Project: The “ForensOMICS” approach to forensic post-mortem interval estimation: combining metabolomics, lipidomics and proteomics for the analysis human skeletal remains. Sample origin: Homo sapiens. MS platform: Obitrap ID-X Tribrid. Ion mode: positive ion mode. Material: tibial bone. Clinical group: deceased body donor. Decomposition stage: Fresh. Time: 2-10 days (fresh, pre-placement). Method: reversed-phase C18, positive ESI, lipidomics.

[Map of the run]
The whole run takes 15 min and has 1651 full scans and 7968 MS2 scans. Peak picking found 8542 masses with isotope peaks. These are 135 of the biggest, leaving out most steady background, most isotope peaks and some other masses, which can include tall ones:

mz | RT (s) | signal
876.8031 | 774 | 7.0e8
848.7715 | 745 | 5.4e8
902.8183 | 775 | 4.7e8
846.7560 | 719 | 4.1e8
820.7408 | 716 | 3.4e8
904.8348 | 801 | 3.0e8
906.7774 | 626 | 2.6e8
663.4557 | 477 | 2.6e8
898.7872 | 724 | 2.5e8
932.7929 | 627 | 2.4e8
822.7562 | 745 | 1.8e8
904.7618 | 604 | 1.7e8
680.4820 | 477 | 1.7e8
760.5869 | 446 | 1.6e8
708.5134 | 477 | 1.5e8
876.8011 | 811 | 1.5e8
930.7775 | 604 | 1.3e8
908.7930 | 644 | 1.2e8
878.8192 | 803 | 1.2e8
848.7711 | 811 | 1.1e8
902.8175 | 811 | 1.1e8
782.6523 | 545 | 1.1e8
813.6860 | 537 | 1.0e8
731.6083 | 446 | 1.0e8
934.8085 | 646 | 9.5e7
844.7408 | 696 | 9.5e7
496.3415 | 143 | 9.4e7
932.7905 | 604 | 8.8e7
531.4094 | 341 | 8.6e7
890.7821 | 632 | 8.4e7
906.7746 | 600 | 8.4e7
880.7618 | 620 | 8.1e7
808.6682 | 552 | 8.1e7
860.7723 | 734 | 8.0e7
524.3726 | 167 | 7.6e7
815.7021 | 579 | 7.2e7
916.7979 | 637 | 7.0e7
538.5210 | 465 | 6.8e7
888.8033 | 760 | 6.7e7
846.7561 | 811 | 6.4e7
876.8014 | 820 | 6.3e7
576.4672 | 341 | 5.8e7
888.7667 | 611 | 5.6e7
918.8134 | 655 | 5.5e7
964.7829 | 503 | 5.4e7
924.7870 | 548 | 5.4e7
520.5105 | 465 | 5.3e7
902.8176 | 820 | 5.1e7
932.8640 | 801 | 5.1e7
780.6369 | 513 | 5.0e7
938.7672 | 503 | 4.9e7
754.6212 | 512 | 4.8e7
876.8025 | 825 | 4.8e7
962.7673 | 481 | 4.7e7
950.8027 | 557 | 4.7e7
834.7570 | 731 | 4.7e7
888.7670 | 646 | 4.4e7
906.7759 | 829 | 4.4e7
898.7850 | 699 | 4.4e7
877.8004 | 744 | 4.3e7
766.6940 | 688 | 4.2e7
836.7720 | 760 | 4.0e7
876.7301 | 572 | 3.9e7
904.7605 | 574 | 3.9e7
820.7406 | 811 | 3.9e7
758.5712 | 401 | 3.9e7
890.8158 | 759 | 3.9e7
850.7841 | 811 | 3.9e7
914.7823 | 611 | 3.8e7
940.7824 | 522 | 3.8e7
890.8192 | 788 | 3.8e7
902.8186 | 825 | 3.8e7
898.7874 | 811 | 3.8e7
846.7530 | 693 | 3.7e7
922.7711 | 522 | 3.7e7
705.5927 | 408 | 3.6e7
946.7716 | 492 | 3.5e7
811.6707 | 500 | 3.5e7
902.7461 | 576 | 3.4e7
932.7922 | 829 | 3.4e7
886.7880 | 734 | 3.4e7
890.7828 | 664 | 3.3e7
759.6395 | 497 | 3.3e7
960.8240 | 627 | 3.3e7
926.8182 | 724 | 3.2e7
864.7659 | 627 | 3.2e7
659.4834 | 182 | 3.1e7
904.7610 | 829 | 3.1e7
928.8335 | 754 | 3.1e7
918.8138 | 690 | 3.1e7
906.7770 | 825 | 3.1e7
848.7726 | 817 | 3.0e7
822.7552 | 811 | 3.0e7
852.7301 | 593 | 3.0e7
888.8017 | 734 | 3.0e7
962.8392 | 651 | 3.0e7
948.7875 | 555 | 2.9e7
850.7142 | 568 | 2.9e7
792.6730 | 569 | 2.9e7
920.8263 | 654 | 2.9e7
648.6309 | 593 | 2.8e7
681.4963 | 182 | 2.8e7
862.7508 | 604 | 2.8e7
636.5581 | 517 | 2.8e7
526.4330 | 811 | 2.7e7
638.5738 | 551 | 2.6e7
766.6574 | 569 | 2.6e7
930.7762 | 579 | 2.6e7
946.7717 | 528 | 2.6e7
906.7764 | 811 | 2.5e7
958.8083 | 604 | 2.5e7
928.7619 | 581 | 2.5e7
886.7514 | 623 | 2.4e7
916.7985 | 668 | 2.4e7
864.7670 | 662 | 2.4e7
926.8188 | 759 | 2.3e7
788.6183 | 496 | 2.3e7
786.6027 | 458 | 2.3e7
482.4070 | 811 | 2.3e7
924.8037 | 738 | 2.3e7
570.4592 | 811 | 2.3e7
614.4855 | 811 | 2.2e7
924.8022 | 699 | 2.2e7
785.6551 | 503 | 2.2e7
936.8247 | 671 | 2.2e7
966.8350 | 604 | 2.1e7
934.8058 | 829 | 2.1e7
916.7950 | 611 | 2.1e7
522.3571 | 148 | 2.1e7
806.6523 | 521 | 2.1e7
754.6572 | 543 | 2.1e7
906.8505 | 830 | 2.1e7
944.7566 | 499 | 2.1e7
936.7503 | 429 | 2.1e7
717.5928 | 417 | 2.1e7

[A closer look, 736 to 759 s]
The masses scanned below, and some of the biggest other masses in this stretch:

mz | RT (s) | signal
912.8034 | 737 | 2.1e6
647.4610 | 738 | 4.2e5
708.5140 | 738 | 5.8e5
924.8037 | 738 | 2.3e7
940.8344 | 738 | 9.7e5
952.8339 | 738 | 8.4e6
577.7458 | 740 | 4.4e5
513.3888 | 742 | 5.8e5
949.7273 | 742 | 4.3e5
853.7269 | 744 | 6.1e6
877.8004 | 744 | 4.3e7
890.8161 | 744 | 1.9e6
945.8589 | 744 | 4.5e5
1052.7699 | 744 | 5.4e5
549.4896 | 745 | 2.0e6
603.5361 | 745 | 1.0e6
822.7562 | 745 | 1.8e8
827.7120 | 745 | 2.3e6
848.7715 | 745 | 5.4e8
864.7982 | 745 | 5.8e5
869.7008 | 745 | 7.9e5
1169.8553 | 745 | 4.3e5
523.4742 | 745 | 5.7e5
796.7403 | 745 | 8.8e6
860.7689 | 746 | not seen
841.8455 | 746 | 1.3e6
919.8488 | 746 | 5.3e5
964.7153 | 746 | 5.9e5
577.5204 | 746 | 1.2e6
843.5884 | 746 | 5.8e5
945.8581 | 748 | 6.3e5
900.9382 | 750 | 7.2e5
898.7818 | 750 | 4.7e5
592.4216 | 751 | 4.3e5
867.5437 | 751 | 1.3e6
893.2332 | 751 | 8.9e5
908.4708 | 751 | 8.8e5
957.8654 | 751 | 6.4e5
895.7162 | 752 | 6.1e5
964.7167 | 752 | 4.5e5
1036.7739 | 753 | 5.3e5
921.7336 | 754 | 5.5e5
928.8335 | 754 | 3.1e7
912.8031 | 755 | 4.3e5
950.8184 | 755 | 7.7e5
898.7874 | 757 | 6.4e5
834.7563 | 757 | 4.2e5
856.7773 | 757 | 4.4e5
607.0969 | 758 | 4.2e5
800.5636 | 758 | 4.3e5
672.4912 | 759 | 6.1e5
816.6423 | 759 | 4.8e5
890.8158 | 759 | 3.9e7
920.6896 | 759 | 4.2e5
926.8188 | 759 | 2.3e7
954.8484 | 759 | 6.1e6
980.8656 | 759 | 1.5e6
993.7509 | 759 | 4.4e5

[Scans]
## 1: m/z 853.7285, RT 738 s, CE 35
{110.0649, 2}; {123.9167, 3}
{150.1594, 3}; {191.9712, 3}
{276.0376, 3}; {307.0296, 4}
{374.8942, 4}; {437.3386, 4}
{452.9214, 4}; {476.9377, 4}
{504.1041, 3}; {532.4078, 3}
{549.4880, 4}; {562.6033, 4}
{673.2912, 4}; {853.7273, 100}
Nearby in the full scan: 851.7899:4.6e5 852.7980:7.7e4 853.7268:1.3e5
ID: Ion formula probably C53H98NaO6+. This scan alone may not settle the call.

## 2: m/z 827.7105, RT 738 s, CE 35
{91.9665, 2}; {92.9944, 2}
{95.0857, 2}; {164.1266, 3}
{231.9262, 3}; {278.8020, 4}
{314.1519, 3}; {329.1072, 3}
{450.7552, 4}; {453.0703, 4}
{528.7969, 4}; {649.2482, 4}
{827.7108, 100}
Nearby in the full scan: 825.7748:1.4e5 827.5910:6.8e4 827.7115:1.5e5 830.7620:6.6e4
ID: Ion formula probably C53H95O6+. This scan alone may not settle the call.

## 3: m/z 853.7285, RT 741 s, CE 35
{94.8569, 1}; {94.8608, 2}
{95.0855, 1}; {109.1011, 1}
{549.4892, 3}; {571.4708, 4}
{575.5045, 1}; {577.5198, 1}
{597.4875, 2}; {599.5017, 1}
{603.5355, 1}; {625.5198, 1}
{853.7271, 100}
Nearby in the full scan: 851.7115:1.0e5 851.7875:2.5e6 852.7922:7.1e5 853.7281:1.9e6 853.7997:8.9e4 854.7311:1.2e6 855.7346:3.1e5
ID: C53H98NaO6+; most likely C53H98O6 as [M+Na]+. No structure assigned. Likely class: Glycerolipids.
Assigned peaks:
- 853.7271 C53H98NaO6+ (precursor)
- 625.5198 C39H70NaO4+
- 603.5355 C39H71O4+
- 597.4875 C37H66NaO4+
- 577.5198 C37H69O4+
- 575.5045 C37H67O4+
- 549.4892 C35H65O4+
- 109.1011 C8H13+
- 95.0855 C7H11+

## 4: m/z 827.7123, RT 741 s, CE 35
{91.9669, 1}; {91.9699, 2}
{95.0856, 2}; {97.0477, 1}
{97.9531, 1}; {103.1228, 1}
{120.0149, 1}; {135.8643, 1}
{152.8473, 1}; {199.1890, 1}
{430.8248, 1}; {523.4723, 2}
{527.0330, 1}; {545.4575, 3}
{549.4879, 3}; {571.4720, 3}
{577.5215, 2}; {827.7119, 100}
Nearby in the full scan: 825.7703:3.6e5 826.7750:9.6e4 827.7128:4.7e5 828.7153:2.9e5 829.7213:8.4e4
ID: C53H95O6+; most likely C53H94O6 as [M+H]+. No structure assigned. This scan alone may not settle the call.
Assigned peaks:
- 827.7119 C53H95O6+ (precursor)
- 577.5215 C37H69O4+
- 571.4720 C37H63O4+
- 549.4879 C35H65O4+
- 545.4575 C35H61O4+
- 523.4723 C33H63O4+
- 95.0856 C7H11+

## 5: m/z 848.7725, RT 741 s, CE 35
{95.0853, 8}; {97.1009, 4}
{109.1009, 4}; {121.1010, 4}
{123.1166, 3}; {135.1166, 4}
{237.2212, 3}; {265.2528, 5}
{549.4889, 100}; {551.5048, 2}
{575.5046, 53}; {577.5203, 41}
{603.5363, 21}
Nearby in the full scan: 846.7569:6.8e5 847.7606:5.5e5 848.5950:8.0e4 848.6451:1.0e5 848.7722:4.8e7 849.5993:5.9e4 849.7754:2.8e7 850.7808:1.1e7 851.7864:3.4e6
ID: Appears at about the same time as scan 3, and together they fit one molecule, C53H98O6, as [M+Na]+ there and [M+NH4]+ here. triacylglycerol; TG 50:2; C53H98O6; [M+NH4]+.
Assigned peaks:
- 603.5363 C39H71O4+
- 577.5203 C37H69O4+
- 575.5046 C37H67O4+
- 549.4889 C35H65O4+
- 265.2528 C18H33O+
- 109.1009 C8H13+
- 95.0853 C7H11+

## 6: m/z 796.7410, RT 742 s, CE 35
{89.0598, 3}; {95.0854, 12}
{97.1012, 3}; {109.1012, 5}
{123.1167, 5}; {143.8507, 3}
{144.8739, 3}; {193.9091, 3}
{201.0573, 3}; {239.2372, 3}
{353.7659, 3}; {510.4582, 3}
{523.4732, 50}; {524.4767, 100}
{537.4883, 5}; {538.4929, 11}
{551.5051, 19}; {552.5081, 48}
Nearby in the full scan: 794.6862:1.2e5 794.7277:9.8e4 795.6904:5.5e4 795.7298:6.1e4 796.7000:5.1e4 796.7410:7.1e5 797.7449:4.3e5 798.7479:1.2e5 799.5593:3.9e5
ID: Level 3: TG 46:0 | C49H94O6 | [M+NH4]+. Only the total of carbons and double bonds is known.
Assigned peaks:
- 551.5051 C35H67O4+
- 537.4883 C34H65O4+
- 523.4732 C33H63O4+
- 123.1167 C9H15+
- 109.1012 C8H13+
- 95.0854 C7H11+

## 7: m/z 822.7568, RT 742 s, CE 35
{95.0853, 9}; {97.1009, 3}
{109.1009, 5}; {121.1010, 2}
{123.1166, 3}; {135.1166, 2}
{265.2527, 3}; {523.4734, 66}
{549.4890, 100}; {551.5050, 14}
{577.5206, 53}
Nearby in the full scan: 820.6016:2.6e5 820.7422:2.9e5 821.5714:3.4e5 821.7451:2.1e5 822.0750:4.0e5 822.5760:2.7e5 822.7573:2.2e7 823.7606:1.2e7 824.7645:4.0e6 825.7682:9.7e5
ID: Level 3: TG 48:1 | C51H96O6 | [M+NH4]+.
Assigned peaks:
- 577.5206 C37H69O4+
- 551.5050 C35H67O4+
- 549.4890 C35H65O4+
- 523.4734 C33H63O4+
- 109.1009 C8H13+
- 95.0853 C7H11+

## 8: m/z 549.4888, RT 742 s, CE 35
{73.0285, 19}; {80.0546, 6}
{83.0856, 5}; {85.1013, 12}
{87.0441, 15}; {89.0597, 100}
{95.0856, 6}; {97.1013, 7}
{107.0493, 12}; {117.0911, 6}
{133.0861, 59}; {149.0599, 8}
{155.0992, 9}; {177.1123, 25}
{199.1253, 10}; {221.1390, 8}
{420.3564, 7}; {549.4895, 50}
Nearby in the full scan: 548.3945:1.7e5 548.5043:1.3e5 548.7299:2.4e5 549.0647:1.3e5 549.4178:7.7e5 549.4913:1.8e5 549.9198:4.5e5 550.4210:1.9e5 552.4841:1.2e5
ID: Elutes with scan 5, whose fragments include this mass, so it may be a piece broken off in the ion source. From this scan alone: Fragments with one fitting formula: 133.0861 C6H13O3+, 117.0911 C6H13O2+, 107.0493 C7H7O+, 97.1013 C7H13+, 95.0856 C7H11+, 89.0597 C4H9O2+, 87.0441 C4H7O2+, 85.1013 C6H13+, 83.0856 C6H11+, 73.0285 C3H5O2+. No confident formula. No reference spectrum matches. The spectrum may be mixed.

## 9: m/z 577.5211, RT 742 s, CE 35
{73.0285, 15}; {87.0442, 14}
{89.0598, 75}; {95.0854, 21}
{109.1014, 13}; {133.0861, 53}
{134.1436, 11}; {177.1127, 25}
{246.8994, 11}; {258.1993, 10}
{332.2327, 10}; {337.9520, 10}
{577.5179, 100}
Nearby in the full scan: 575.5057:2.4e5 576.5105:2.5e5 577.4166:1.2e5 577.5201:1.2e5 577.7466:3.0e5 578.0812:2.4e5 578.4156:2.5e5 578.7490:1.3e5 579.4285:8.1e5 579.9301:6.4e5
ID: The ion is C37H69O4+. Likely class: Glycerolipids. This scan alone may not settle the call. The spectrum may be mixed.
Assigned peaks:
- 577.5179 C37H69O4+ (precursor)
- 109.1014 C8H13+
- 95.0854 C7H11+
- 87.0442 C4H7O2+
- 73.0285 C3H5O2+

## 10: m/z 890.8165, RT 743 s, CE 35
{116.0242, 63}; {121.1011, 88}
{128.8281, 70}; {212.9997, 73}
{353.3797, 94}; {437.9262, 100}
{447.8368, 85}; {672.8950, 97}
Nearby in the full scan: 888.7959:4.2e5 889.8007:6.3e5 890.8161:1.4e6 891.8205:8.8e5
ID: The ion is C56H108NO6+. This scan alone may not settle the call. Much of the strong signal is not assigned to this ion.

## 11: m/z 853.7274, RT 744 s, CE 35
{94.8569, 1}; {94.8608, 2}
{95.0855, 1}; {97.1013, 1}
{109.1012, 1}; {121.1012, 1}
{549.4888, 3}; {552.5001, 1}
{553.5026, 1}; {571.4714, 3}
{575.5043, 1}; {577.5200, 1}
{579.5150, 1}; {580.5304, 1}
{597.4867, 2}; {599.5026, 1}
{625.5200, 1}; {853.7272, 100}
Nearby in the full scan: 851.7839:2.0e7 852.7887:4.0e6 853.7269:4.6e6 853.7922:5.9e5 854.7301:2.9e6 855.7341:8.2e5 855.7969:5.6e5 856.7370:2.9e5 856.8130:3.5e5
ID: Comes out with scan 5, and the two masses fit one molecule, C53H98O6, as [M+NH4]+ there and [M+Na]+ here. The ion is then C53H98NaO6+.
Assigned peaks:
- 853.7272 C53H98NaO6+ (precursor)
- 597.4867 C37H66NaO4+
- 577.5200 C37H69O4+
- 575.5043 C37H67O4+
- 549.4888 C35H65O4+
- 109.1012 C8H13+
- 97.1013 C7H13+
- 95.0855 C7H11+

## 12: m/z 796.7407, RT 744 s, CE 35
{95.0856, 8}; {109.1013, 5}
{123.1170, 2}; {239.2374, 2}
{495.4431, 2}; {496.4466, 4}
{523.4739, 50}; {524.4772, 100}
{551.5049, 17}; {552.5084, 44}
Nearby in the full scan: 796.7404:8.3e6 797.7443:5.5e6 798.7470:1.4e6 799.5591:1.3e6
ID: [M+NH4]+ of TG 46:0, C49H94O6 (rule-based lipid annotation).
Assigned peaks:
- 551.5049 C35H67O4+
- 523.4739 C33H63O4+
- 109.1013 C8H13+
- 95.0856 C7H11+

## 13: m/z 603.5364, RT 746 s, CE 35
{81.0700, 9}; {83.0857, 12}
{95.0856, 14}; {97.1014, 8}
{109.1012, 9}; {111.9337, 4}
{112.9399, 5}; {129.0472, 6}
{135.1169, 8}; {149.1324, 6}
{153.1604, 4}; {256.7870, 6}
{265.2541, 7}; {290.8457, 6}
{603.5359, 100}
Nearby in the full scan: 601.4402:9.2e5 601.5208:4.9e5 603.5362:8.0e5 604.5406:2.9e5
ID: Ion formula probably C39H71O4+.
Assigned peaks:
- 603.5359 C39H71O4+ (precursor)
- 149.1324 C11H17+
- 109.1012 C8H13+
- 97.1014 C7H13+
- 95.0856 C7H11+
- 83.0857 C6H11+
- 81.0700 C6H9+

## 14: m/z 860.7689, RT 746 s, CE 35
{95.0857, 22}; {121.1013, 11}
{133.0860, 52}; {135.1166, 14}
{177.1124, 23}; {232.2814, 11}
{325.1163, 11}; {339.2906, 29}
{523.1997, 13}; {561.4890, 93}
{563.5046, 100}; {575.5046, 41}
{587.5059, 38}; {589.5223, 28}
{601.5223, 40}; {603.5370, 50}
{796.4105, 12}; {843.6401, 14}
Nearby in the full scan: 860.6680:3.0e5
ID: triacylglycerol; TG 51:3; C54H98O6; [M+NH4]+.
Assigned peaks:
- 603.5370 C39H71O4+
- 587.5059 C38H67O4+
- 575.5046 C37H67O4+
- 563.5046 C36H67O4+
- 561.4890 C36H65O4+
- 339.2906 C21H39O3+
- 95.0857 C7H11+

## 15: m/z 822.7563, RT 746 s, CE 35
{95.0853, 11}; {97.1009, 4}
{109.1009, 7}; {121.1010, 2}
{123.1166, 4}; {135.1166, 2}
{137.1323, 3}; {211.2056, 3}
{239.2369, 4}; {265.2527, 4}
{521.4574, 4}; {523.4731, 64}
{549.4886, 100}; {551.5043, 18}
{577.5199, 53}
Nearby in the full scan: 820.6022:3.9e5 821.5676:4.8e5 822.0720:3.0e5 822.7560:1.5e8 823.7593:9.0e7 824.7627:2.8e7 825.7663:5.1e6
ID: Level 3: TG 48:1 | C51H96O6 | [M+NH4]+.
Assigned peaks:
- 577.5199 C37H69O4+
- 551.5043 C35H67O4+
- 549.4886 C35H65O4+
- 523.4731 C33H63O4+
- 265.2527 C18H33O+
- 239.2369 C16H31O+
- 109.1009 C8H13+
- 95.0853 C7H11+

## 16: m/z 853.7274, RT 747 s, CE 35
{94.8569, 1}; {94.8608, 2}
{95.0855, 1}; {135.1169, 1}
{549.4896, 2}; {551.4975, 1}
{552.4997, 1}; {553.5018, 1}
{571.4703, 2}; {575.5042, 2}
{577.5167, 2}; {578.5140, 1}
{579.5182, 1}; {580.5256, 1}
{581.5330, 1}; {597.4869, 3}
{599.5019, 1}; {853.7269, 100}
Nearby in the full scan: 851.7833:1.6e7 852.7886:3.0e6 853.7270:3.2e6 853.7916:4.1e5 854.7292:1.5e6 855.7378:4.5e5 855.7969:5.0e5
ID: Elutes with scan 5, and together they fit one molecule, C53H98O6, as [M+NH4]+ there and [M+Na]+ here. So this ion is probably C53H98NaO6+.
Assigned peaks:
- 853.7269 C53H98NaO6+ (precursor)
- 597.4869 C37H66NaO4+
- 577.5167 C35H70NaO4+
- 575.5042 C37H67O4+
- 549.4896 C35H65O4+
- 95.0855 C7H11+

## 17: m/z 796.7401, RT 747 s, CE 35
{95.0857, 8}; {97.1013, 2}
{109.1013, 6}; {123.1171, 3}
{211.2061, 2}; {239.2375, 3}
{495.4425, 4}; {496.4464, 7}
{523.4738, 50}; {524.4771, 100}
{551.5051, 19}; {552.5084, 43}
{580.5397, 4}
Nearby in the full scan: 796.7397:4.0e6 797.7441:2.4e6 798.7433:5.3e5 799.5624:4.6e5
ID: triacylglycerol; TG 46:0; C49H94O6; [M+NH4]+.
Assigned peaks:
- 551.5051 C35H67O4+
- 523.4738 C33H63O4+
- 495.4425 C31H59O4+
- 109.1013 C8H13+
- 95.0857 C7H11+

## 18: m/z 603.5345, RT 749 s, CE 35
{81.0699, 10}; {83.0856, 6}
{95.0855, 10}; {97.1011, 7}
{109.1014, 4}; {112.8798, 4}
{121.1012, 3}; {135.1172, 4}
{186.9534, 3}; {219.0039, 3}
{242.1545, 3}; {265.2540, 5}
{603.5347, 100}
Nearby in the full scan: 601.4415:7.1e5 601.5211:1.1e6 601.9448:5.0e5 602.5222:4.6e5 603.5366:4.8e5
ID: C39H71O4+; most likely C39H72O5 as [M+H-H2O]+. No structure assigned. Likely class: Glycerolipids.
Assigned peaks:
- 603.5347 C39H71O4+ (precursor)
- 109.1014 C8H13+
- 97.1011 C7H13+
- 95.0855 C7H11+
- 83.0856 C6H11+
- 81.0699 C6H9+

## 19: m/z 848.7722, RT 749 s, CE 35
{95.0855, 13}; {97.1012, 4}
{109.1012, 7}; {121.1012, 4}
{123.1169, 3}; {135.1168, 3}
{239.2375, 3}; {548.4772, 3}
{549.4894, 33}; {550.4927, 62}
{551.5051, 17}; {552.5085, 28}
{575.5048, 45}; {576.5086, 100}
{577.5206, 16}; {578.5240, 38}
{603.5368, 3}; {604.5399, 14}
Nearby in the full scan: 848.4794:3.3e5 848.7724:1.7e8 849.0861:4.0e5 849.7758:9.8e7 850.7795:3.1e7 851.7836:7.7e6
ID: Elutes with scan 3, and together they fit one molecule, C53H98O6, as [M+Na]+ there and [M+NH4]+ here. Level 3: TG 50:2 | C53H98O6 | [M+NH4]+. Only the total of carbons and double bonds is known.
Assigned peaks:
- 577.5206 C37H69O4+
- 575.5048 C37H67O4+
- 551.5051 C35H67O4+
- 549.4894 C35H65O4+
- 109.1012 C8H13+
- 97.1012 C7H13+
- 95.0855 C7H11+

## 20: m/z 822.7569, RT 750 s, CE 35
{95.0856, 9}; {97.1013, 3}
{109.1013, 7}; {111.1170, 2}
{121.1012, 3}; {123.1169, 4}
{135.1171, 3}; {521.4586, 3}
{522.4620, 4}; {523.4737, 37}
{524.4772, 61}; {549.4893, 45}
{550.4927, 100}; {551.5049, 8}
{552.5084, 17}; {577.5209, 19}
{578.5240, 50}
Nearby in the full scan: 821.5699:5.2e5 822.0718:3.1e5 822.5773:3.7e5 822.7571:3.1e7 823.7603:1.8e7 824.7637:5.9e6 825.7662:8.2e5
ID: Level 3: TG 48:1 | C51H96O6 | [M+NH4]+.
Assigned peaks:
- 577.5209 C37H69O4+
- 551.5049 C35H67O4+
- 549.4893 C35H65O4+
- 523.4737 C33H63O4+
- 109.1013 C8H13+
- 95.0856 C7H11+

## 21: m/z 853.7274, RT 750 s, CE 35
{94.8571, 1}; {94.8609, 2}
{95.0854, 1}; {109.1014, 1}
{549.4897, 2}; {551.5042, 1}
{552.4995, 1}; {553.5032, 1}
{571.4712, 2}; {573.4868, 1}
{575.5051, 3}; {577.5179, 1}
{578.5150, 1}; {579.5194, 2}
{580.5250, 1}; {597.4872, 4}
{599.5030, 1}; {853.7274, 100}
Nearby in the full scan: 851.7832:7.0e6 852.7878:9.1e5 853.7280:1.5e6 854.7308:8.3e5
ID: Appears at about the same time as scan 5, and the two masses fit one molecule, C53H98O6, as [M+NH4]+ there and [M+Na]+ here. The ion is then C53H98NaO6+.
Assigned peaks:
- 853.7274 C53H98NaO6+ (precursor)
- 597.4872 C37H66NaO4+
- 575.5051 C37H67O4+
- 551.5042 C35H67O4+
- 549.4897 C35H65O4+
- 109.1014 C8H13+
- 95.0854 C7H11+

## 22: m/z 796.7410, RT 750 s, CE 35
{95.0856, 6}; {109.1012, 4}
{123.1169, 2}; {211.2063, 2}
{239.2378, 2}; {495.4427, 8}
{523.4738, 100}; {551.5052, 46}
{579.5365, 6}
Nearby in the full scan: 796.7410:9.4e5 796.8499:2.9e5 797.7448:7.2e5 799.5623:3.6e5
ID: [M+NH4]+ of TG 46:0, C49H94O6 (rule-based lipid annotation).
Assigned peaks:
- 579.5365 C37H71O4+
- 551.5052 C35H67O4+
- 523.4738 C33H63O4+
- 495.4427 C31H59O4+
- 95.0856 C7H11+

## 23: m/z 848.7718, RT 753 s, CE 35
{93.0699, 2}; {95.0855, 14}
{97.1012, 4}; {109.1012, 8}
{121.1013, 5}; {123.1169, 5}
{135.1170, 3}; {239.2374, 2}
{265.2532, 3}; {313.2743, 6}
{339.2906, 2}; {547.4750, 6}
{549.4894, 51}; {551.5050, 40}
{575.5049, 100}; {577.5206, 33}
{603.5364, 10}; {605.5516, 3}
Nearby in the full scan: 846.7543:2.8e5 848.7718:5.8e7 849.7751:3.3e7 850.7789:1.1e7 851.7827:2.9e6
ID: Comes out with scan 3, and the two masses fit one molecule, C53H98O6, as [M+Na]+ there and [M+NH4]+ here. triacylglycerol; TG 50:2; C53H98O6; [M+NH4]+.
Assigned peaks:
- 603.5364 C39H71O4+
- 577.5206 C37H69O4+
- 575.5049 C37H67O4+
- 551.5050 C35H67O4+
- 549.4894 C35H65O4+
- 313.2743 C19H37O3+
- 123.1169 C9H15+
- 109.1012 C8H13+
- 97.1012 C7H13+
- 95.0855 C7H11+

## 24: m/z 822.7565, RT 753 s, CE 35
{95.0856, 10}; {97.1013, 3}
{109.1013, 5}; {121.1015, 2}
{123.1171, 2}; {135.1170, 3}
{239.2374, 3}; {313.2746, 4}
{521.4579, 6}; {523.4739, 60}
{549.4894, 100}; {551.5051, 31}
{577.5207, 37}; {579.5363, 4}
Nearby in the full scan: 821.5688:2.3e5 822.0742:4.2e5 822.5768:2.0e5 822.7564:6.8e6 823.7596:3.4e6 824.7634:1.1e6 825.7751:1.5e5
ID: [M+NH4]+ of TG 48:1, C51H96O6 (rule-based lipid annotation).
Assigned peaks:
- 579.5363 C37H71O4+
- 577.5207 C37H69O4+
- 551.5051 C35H67O4+
- 549.4894 C35H65O4+
- 523.4739 C33H63O4+
- 521.4579 C33H61O4+
- 109.1013 C8H13+
- 95.0856 C7H11+

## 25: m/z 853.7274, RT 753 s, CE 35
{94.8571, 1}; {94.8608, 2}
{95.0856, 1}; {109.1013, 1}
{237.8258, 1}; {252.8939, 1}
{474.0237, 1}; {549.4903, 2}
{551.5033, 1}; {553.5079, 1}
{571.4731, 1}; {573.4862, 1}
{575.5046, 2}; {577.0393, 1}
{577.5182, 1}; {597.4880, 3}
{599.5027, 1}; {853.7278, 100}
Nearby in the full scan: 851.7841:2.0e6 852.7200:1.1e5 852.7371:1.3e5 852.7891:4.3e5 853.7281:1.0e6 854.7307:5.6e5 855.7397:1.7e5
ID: This mass peaks at the same time as that of scan 5, and together they fit one molecule, C53H98O6, as [M+NH4]+ there and [M+Na]+ here. The ion is then C53H98NaO6+.
Assigned peaks:
- 853.7278 C53H98NaO6+ (precursor)
- 597.4880 C37H66NaO4+
- 575.5046 C37H67O4+
- 571.4731 C37H63O4+
- 549.4903 C35H65O4+
- 109.1013 C8H13+
- 95.0856 C7H11+

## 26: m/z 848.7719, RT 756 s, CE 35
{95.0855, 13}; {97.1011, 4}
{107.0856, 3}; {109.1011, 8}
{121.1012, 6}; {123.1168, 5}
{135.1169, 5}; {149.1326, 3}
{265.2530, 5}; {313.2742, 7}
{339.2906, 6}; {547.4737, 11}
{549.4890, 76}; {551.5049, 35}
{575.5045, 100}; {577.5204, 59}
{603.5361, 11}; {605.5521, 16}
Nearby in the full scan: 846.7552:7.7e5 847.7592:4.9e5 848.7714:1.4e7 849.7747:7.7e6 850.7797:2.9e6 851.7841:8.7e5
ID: This mass peaks at the same time as that of scan 3, and the two masses fit one molecule, C53H98O6, as [M+Na]+ there and [M+NH4]+ here. Level 3: TG 50:2 | C53H98O6 | [M+NH4]+.
Assigned peaks:
- 605.5521 C39H73O4+
- 603.5361 C39H71O4+
- 577.5204 C37H69O4+
- 575.5045 C37H67O4+
- 551.5049 C35H67O4+
- 549.4890 C35H65O4+
- 547.4737 C35H63O4+
- 339.2906 C21H39O3+
- 313.2742 C19H37O3+
- 265.2530 C18H33O+
- 123.1168 C9H15+
- 109.1011 C8H13+
- 97.1011 C7H13+
- 95.0855 C7H11+

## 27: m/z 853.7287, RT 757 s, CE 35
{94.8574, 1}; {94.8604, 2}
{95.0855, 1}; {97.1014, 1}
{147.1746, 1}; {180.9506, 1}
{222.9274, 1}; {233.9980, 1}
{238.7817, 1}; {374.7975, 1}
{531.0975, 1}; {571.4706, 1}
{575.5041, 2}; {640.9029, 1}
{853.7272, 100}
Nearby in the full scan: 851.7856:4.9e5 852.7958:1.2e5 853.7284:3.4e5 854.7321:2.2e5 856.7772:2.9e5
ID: This mass peaks at the same time as that of scan 5, and together they fit one molecule, C53H98O6, as [M+NH4]+ there and [M+Na]+ here. The ion is then C53H98NaO6+.

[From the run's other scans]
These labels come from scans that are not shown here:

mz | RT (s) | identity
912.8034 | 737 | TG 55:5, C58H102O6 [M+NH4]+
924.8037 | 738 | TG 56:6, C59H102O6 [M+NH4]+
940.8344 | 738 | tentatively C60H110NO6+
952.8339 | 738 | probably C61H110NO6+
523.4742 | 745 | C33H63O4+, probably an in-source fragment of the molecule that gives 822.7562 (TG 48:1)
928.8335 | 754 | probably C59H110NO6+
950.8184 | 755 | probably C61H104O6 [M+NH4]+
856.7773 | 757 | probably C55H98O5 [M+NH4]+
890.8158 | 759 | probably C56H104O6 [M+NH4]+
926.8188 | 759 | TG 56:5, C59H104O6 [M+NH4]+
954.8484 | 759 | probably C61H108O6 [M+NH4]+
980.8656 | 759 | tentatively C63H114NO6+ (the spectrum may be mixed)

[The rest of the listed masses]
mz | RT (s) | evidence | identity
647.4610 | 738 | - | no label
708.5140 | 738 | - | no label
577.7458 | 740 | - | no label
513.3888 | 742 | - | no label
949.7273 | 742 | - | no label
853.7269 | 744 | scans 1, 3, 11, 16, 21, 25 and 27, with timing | probably [M+Na]+ of the molecule that gives 848.7715 (TG 50:2)
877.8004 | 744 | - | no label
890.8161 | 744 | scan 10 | probably C56H108NO6+ (the spectrum may be mixed)
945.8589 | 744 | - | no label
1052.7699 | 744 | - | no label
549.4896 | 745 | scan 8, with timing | probably an in-source fragment of the molecule that gives 848.7715 (TG 50:2)
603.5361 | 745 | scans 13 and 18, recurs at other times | probably C39H72O5 [M+H-H2O]+ (perhaps background, or a peak's tail)
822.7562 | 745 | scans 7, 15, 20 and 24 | TG 48:1, C51H96O6 [M+NH4]+
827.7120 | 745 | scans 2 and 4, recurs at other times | probably C53H94O6 [M+H]+ (perhaps background, or a peak's tail)
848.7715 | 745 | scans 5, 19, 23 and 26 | TG 50:2, C53H98O6 [M+NH4]+
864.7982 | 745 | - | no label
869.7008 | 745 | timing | probably [M+K]+ of the molecule that gives 848.7715 (TG 50:2)
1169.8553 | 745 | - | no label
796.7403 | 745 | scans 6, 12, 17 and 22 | TG 46:0, C49H94O6 [M+NH4]+
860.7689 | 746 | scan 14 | TG 51:3, C54H98O6 [M+NH4]+ (not in the survey scan, so doubtful)
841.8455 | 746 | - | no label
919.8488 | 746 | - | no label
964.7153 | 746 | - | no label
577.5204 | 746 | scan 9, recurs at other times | probably C37H69O4+ (the spectrum may be mixed) (perhaps background, or a peak's tail)
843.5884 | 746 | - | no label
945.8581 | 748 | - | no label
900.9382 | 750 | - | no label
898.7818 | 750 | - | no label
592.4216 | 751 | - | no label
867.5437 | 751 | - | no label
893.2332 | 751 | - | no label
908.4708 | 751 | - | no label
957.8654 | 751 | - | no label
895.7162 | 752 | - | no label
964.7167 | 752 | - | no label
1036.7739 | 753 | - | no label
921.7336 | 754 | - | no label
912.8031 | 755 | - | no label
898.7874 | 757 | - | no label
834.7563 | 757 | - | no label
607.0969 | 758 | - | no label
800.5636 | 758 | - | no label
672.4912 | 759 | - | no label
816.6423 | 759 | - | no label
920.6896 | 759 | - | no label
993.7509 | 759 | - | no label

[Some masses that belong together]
- At 745 s, 4 masses probably come from one molecule, TG 50:2 (C53H98O6): 848.7715 [M+NH4]+, 853.7269 [M+Na]+, 869.7008 [M+K]+ and 549.4896 fragment.
- At 745 s, 2 masses probably come from one molecule, TG 48:1 (C51H96O6): 822.7562 [M+NH4]+ and 523.4742 fragment.